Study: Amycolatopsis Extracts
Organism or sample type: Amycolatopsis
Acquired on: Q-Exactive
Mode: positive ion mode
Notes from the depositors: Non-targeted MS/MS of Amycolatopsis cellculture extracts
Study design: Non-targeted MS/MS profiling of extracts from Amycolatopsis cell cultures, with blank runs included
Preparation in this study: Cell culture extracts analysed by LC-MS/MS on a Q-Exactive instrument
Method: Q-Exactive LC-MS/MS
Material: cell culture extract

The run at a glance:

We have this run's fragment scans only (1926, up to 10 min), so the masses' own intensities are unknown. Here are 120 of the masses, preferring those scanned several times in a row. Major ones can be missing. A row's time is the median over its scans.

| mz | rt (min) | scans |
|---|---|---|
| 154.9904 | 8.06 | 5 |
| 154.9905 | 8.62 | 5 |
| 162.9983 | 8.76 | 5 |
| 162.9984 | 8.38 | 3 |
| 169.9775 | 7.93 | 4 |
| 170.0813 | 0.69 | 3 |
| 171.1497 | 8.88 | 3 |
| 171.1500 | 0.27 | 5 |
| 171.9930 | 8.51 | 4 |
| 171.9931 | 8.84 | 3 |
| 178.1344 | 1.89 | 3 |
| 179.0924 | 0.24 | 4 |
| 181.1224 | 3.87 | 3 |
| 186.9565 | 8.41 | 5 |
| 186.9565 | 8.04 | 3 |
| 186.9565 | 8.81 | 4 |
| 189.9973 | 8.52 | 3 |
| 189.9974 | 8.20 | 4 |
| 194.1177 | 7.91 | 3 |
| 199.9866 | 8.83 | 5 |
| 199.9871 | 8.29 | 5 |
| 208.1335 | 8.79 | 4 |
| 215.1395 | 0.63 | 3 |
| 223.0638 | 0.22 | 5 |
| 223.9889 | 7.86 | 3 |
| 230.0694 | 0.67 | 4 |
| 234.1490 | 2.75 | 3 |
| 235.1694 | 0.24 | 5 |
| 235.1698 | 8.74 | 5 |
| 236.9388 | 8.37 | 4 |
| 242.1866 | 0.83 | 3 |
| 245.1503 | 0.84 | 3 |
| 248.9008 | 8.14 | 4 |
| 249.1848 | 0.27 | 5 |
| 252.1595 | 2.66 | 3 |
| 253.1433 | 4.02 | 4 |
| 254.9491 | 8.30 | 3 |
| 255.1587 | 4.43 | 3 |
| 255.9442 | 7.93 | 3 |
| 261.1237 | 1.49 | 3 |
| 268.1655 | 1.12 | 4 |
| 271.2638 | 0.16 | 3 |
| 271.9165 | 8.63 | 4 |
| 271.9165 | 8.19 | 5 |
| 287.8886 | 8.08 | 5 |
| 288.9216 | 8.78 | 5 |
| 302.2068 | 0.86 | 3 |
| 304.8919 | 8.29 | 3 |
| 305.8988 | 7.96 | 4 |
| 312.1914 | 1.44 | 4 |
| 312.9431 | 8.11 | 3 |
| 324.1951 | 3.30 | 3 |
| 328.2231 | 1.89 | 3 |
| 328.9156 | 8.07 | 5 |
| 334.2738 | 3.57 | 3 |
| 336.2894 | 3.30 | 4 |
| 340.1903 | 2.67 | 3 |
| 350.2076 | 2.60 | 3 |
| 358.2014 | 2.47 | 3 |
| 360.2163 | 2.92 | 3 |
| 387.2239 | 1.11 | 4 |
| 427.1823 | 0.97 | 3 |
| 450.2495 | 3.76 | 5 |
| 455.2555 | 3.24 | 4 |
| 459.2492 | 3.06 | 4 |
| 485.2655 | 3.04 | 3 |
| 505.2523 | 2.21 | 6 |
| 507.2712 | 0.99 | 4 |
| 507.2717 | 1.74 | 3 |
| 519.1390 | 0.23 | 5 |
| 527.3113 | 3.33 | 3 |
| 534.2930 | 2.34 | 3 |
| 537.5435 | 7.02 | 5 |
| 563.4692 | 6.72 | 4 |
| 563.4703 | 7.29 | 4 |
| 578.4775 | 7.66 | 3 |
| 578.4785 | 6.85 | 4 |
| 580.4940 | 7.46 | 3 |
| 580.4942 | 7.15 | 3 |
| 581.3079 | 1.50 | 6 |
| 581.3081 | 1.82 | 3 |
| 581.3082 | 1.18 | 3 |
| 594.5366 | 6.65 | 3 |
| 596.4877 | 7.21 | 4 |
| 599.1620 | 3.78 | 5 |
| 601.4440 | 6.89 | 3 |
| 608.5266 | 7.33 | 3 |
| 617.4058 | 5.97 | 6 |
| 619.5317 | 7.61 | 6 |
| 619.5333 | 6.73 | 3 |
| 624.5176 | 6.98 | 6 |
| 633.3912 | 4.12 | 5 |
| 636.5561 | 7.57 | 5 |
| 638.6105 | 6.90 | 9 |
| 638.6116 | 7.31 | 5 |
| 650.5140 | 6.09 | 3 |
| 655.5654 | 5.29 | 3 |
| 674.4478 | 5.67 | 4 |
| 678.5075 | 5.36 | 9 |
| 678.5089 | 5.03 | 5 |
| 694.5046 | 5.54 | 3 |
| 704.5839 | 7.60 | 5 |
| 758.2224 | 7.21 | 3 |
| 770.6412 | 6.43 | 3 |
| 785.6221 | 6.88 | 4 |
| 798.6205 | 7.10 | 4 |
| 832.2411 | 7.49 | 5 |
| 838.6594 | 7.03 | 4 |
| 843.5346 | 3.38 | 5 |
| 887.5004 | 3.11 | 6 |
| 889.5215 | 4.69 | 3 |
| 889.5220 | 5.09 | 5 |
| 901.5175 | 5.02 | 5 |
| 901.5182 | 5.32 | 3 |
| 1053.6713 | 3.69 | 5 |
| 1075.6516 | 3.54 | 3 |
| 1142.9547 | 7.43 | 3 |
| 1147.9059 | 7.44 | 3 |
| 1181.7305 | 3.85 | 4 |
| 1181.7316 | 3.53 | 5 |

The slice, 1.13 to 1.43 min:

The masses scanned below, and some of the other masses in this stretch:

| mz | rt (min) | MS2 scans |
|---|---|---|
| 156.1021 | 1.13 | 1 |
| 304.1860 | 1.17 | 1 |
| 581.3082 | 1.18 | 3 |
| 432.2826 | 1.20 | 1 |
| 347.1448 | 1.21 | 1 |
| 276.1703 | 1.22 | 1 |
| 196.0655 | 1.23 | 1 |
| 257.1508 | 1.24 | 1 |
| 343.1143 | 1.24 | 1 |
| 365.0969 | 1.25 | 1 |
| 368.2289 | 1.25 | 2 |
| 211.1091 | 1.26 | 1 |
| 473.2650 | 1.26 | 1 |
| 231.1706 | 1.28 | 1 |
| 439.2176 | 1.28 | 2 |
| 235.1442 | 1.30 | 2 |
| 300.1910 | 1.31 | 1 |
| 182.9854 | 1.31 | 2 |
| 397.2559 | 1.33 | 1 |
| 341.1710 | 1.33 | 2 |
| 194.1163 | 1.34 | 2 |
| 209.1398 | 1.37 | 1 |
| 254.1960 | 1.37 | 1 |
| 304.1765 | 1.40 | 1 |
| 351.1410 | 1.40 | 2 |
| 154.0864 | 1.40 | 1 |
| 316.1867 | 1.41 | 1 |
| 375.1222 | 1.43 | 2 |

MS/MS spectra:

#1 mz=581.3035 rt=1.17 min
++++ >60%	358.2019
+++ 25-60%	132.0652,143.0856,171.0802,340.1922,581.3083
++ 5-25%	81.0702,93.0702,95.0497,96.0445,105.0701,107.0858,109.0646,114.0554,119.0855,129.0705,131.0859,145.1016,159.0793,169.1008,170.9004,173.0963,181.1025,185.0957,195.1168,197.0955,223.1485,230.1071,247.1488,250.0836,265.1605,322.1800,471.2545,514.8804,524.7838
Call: By mass alone: 169.1008 C13H13+, 145.1016 C11H13+, 143.0856 C11H11+, 132.0652 C5H10NO3+, 131.0859 C10H11+, 129.0705 C10H9+, 119.0855 C9H11+, 114.0554 C5H8NO2+, 107.0858 C8H11+, 105.0701 C8H9+, 95.0497 C6H7O+, 93.0702 C7H9+, 81.0702 C6H9+.

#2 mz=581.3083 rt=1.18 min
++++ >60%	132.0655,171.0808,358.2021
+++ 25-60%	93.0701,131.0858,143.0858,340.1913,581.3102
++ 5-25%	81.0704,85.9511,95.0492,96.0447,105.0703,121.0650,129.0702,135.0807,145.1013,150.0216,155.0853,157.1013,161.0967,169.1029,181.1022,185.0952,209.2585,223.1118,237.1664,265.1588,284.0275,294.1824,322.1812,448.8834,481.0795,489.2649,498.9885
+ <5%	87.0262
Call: By mass alone: 157.1013 C12H13+, 155.0853 C12H11+, 145.1013 C11H13+, 143.0858 C11H11+, 135.0807 C9H11O+, 132.0655 C5H10NO3+, 131.0858 C10H11+, 129.0702 C10H9+, 105.0703 C8H9+, 96.0447 C5H6NO+, 93.0701 C7H9+, 81.0704 C6H9+.

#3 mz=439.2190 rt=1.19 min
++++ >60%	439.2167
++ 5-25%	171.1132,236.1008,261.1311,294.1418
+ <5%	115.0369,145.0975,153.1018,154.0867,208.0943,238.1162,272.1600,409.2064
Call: By mass alone: 154.0867 C8H12NO2+, 145.0975 C6H13N2O2+. Formula candidates: C20H31N4O7+, score 0.11.

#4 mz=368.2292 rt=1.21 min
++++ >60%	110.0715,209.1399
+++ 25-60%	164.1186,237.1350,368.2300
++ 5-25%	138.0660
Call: Likely formula C17H29N5O4 ([M+H]+, ion C17H30N5O4+).
Possible structures for C17H29N5O4 [M+H]+ (probability):
  CCC(C)C(NC(=O)C(NC(=O)C(N)Cc1cnc[nH]1)C(C)C)C(=O)O 0.17
  CC(C)CC(NC(=O)C(NC(=O)C(N)Cc1cnc[nH]1)C(C)C)C(=O)O 0.06
  something else 0.77
Peak assignments:
  110.0715 = C5H8N3+
  138.0660 = C6H8N3O+
  164.1186 = C9H14N3+
  209.1399 = C10H17N4O+ loss of C7H13NO3
  237.1350 = C11H17N4O2+ loss of C6H13NO2
  368.2300 = C17H30N5O4+ precursor

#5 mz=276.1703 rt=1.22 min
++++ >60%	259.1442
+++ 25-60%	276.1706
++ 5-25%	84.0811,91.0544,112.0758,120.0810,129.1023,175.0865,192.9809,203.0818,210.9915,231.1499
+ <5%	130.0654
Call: The ion is C15H22N3O2+.
Possible structures for C15H21N3O2 [M+H]+ (probability):
  3-(4-aminobutyl)-6-benzylpiperazine-2,5-dione, NCCCCC1NC(=O)C(Cc2ccccc2)NC1=O 0.41
  something else 0.59
Peak assignments:
  84.0811 = C5H10N+ loss of C10H12N2O2
  91.0544 = C7H7+ loss of C8H15N3O2
  112.0758 = C6H10NO+ loss of C9H12N2O
  120.0810 = C8H10N+ loss of C7H12N2O2
  129.1023 = C6H13N2O+ loss of C9H9NO
  175.0865 = C10H11N2O+ loss of C5H11NO
  203.0818 = C11H11N2O2+ loss of C4H11N
  231.1499 = C14H19N2O+ loss of CH3NO
  259.1442 = C15H19N2O2+ loss of NH3
  276.1706 = C15H22N3O2+ precursor

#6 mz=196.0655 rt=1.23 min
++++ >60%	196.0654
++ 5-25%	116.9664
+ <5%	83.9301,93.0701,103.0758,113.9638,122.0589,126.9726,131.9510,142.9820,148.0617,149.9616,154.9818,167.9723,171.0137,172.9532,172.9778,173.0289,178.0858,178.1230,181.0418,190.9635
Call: Losses from the precursor: CH4S to 148.0617. By mass alone: 103.0758 C5H11O2+, 93.0701 C7H9+.

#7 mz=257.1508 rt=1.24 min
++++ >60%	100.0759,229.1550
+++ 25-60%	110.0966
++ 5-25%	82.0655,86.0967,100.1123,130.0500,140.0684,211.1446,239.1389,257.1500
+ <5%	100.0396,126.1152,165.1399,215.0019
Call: The ion is C12H21N2O4+.
Peak assignments:
  82.0655 = C5H8N+ loss of C7H13NO4
  86.0967 = C5H12N+ loss of C7H9NO4
  100.0759 = C5H10NO+ loss of C7H11NO3
  100.1123 = C6H14N+ loss of C6H7NO4
  110.0966 = C7H12N+ loss of C5H9NO4
  130.0500 = C5H8NO3+ loss of C7H13NO
  211.1446 = C11H19N2O2+ loss of CH2O2
  229.1550 = C11H21N2O3+ loss of CO
  239.1389 = C12H19N2O3+ loss of H2O
  257.1500 = C12H21N2O4+ precursor

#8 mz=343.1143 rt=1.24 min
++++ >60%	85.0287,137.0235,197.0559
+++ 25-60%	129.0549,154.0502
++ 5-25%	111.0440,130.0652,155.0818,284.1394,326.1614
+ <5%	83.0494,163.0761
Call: The ion is C14H19N2O8+.
Peak assignments:
  85.0287 = C4H5O2+
  111.0440 = C6H7O2+
  129.0549 = C6H9O3+
  130.0652 = C9H8N+
  137.0235 = C7H5O3+
  154.0502 = C7H8NO3+ loss of C7H11NO5
  155.0818 = C7H11N2O2+ loss of C7H8O6
  163.0761 = C10H11O2+ loss of C4H8N2O6
  197.0559 = C8H9N2O4+ loss of C6H10O4

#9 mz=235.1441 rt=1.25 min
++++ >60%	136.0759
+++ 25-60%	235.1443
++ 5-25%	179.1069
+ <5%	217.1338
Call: The ion is C13H19N2O2+. Class: Carboxylic acids and derivatives.
Possible structures for C13H18N2O2 [M+H]+ (probability):
  2-amino-3-(4-hydroxyphenyl)-1-pyrrolidin-1-ylpropan-1-one, NC(Cc1ccc(O)cc1)C(=O)N1CCCC1 0.06
  CC1(NC(=O)C(N)Cc2ccc(O)cc2)CC1 0.05
  something else 0.89
Peak assignments:
  136.0759 = C8H10NO+ loss of C5H9NO
  179.1069 = C11H15O2+ loss of C2H4N2
  235.1443 = C13H19N2O2+ precursor

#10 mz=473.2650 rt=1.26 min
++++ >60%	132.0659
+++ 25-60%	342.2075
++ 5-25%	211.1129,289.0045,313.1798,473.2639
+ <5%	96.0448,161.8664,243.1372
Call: Ion formula probably C26H37N2O6+.
Possible structures for C26H36N2O6 [M+H]+ (probability):
  Macrotermycin B, CC1C=CC=CC2C=CC3C=CC(OC4OCC(O)C(O)C4N)C4(C)OC(CC(=O)NC1)C2C34 0.46
  something else 0.54
Peak assignments:
  96.0448 = C5H6NO+
  132.0659 = C5H10NO3+
  211.1129 = C15H15O+
  243.1372 = C16H19O2+
  313.1798 = C20H25O3+ loss of C6H12N2O3
  342.2075 = C21H28NO3+ loss of C5H9NO3
  473.2639 = C26H37N2O6+ precursor

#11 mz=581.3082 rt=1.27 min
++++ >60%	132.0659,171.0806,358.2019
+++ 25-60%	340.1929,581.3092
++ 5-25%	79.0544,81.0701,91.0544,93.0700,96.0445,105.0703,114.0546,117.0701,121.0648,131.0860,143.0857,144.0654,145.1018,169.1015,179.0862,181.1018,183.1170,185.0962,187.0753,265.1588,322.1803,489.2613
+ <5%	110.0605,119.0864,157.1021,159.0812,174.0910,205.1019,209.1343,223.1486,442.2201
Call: By mass alone: 169.1015 C13H13+, 145.1018 C11H13+, 144.0654 C6H10NO3+, 143.0857 C11H11+, 132.0659 C5H10NO3+, 131.0860 C10H11+, 117.0701 C9H9+, 114.0546 C5H8NO2+, 105.0703 C8H9+, 93.0700 C7H9+, 91.0544 C7H7+, 81.0701 C6H9+, 79.0544 C6H7+. Formula candidates: C29H45N2O10+, score 0.14.

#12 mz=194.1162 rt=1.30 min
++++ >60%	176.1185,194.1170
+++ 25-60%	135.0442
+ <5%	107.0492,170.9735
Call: Ion formula probably C11H16NO2+.

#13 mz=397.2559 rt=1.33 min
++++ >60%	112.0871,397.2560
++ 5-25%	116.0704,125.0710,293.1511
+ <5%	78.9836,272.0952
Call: By mass alone: 116.0704 C5H10NO2+.

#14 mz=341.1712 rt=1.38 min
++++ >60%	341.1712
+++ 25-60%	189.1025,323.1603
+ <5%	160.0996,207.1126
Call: Ion formula probably C16H25N2O6+.
Peak assignments:
  189.1025 = C11H13N2O+ loss of C5H12O5
  207.1126 = C11H15N2O2+ loss of C5H10O4
  323.1603 = C16H23N2O5+ loss of H2O
  341.1712 = C16H25N2O6+ precursor

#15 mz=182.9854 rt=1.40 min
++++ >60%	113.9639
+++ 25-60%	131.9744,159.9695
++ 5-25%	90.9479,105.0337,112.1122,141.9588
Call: Likely inorganic or metal-containing ion.

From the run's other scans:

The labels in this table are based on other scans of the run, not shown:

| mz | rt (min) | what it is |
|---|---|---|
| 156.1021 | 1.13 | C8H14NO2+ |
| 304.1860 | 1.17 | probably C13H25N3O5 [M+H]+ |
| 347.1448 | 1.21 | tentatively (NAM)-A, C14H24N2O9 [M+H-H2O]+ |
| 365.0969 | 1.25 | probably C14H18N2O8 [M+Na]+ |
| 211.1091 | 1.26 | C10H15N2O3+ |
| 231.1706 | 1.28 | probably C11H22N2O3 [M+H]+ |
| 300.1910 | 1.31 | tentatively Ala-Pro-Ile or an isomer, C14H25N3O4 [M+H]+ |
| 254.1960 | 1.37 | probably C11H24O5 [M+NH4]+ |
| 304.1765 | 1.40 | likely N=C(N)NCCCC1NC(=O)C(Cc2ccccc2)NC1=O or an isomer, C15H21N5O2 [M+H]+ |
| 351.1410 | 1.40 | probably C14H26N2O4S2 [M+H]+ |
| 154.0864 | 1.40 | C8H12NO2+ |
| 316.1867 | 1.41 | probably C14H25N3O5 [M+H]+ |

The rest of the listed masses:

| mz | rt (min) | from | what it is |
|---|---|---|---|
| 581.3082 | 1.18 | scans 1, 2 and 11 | unknown |
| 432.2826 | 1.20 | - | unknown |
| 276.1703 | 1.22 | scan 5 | C15H22N3O2+ |
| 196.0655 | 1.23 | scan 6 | unknown |
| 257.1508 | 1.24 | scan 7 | C12H21N2O4+ |
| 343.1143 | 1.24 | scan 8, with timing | probably [M+H]+ of the molecule that gives 365.0969 (C14H18N2O8) |
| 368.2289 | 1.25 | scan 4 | probably C17H29N5O4 [M+H]+ |
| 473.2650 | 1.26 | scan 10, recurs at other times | tentatively C26H37N2O6+ (perhaps background, or a peak's tail) |
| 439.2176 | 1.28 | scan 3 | unknown |
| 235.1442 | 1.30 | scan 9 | C13H19N2O2+ |
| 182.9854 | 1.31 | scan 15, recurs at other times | probably an inorganic or metal-containing ion (perhaps background, or a peak's tail) |
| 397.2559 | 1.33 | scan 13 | unknown |
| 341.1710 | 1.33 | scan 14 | tentatively C16H25N2O6+ |
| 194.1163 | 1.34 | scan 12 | tentatively C11H16NO2+ |
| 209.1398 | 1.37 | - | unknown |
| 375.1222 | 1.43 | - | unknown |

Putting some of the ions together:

- At 1.25 min, 2 masses probably come from one molecule, C14H18N2O8: 365.0969 [M+Na]+ and 343.1143 [M+H]+.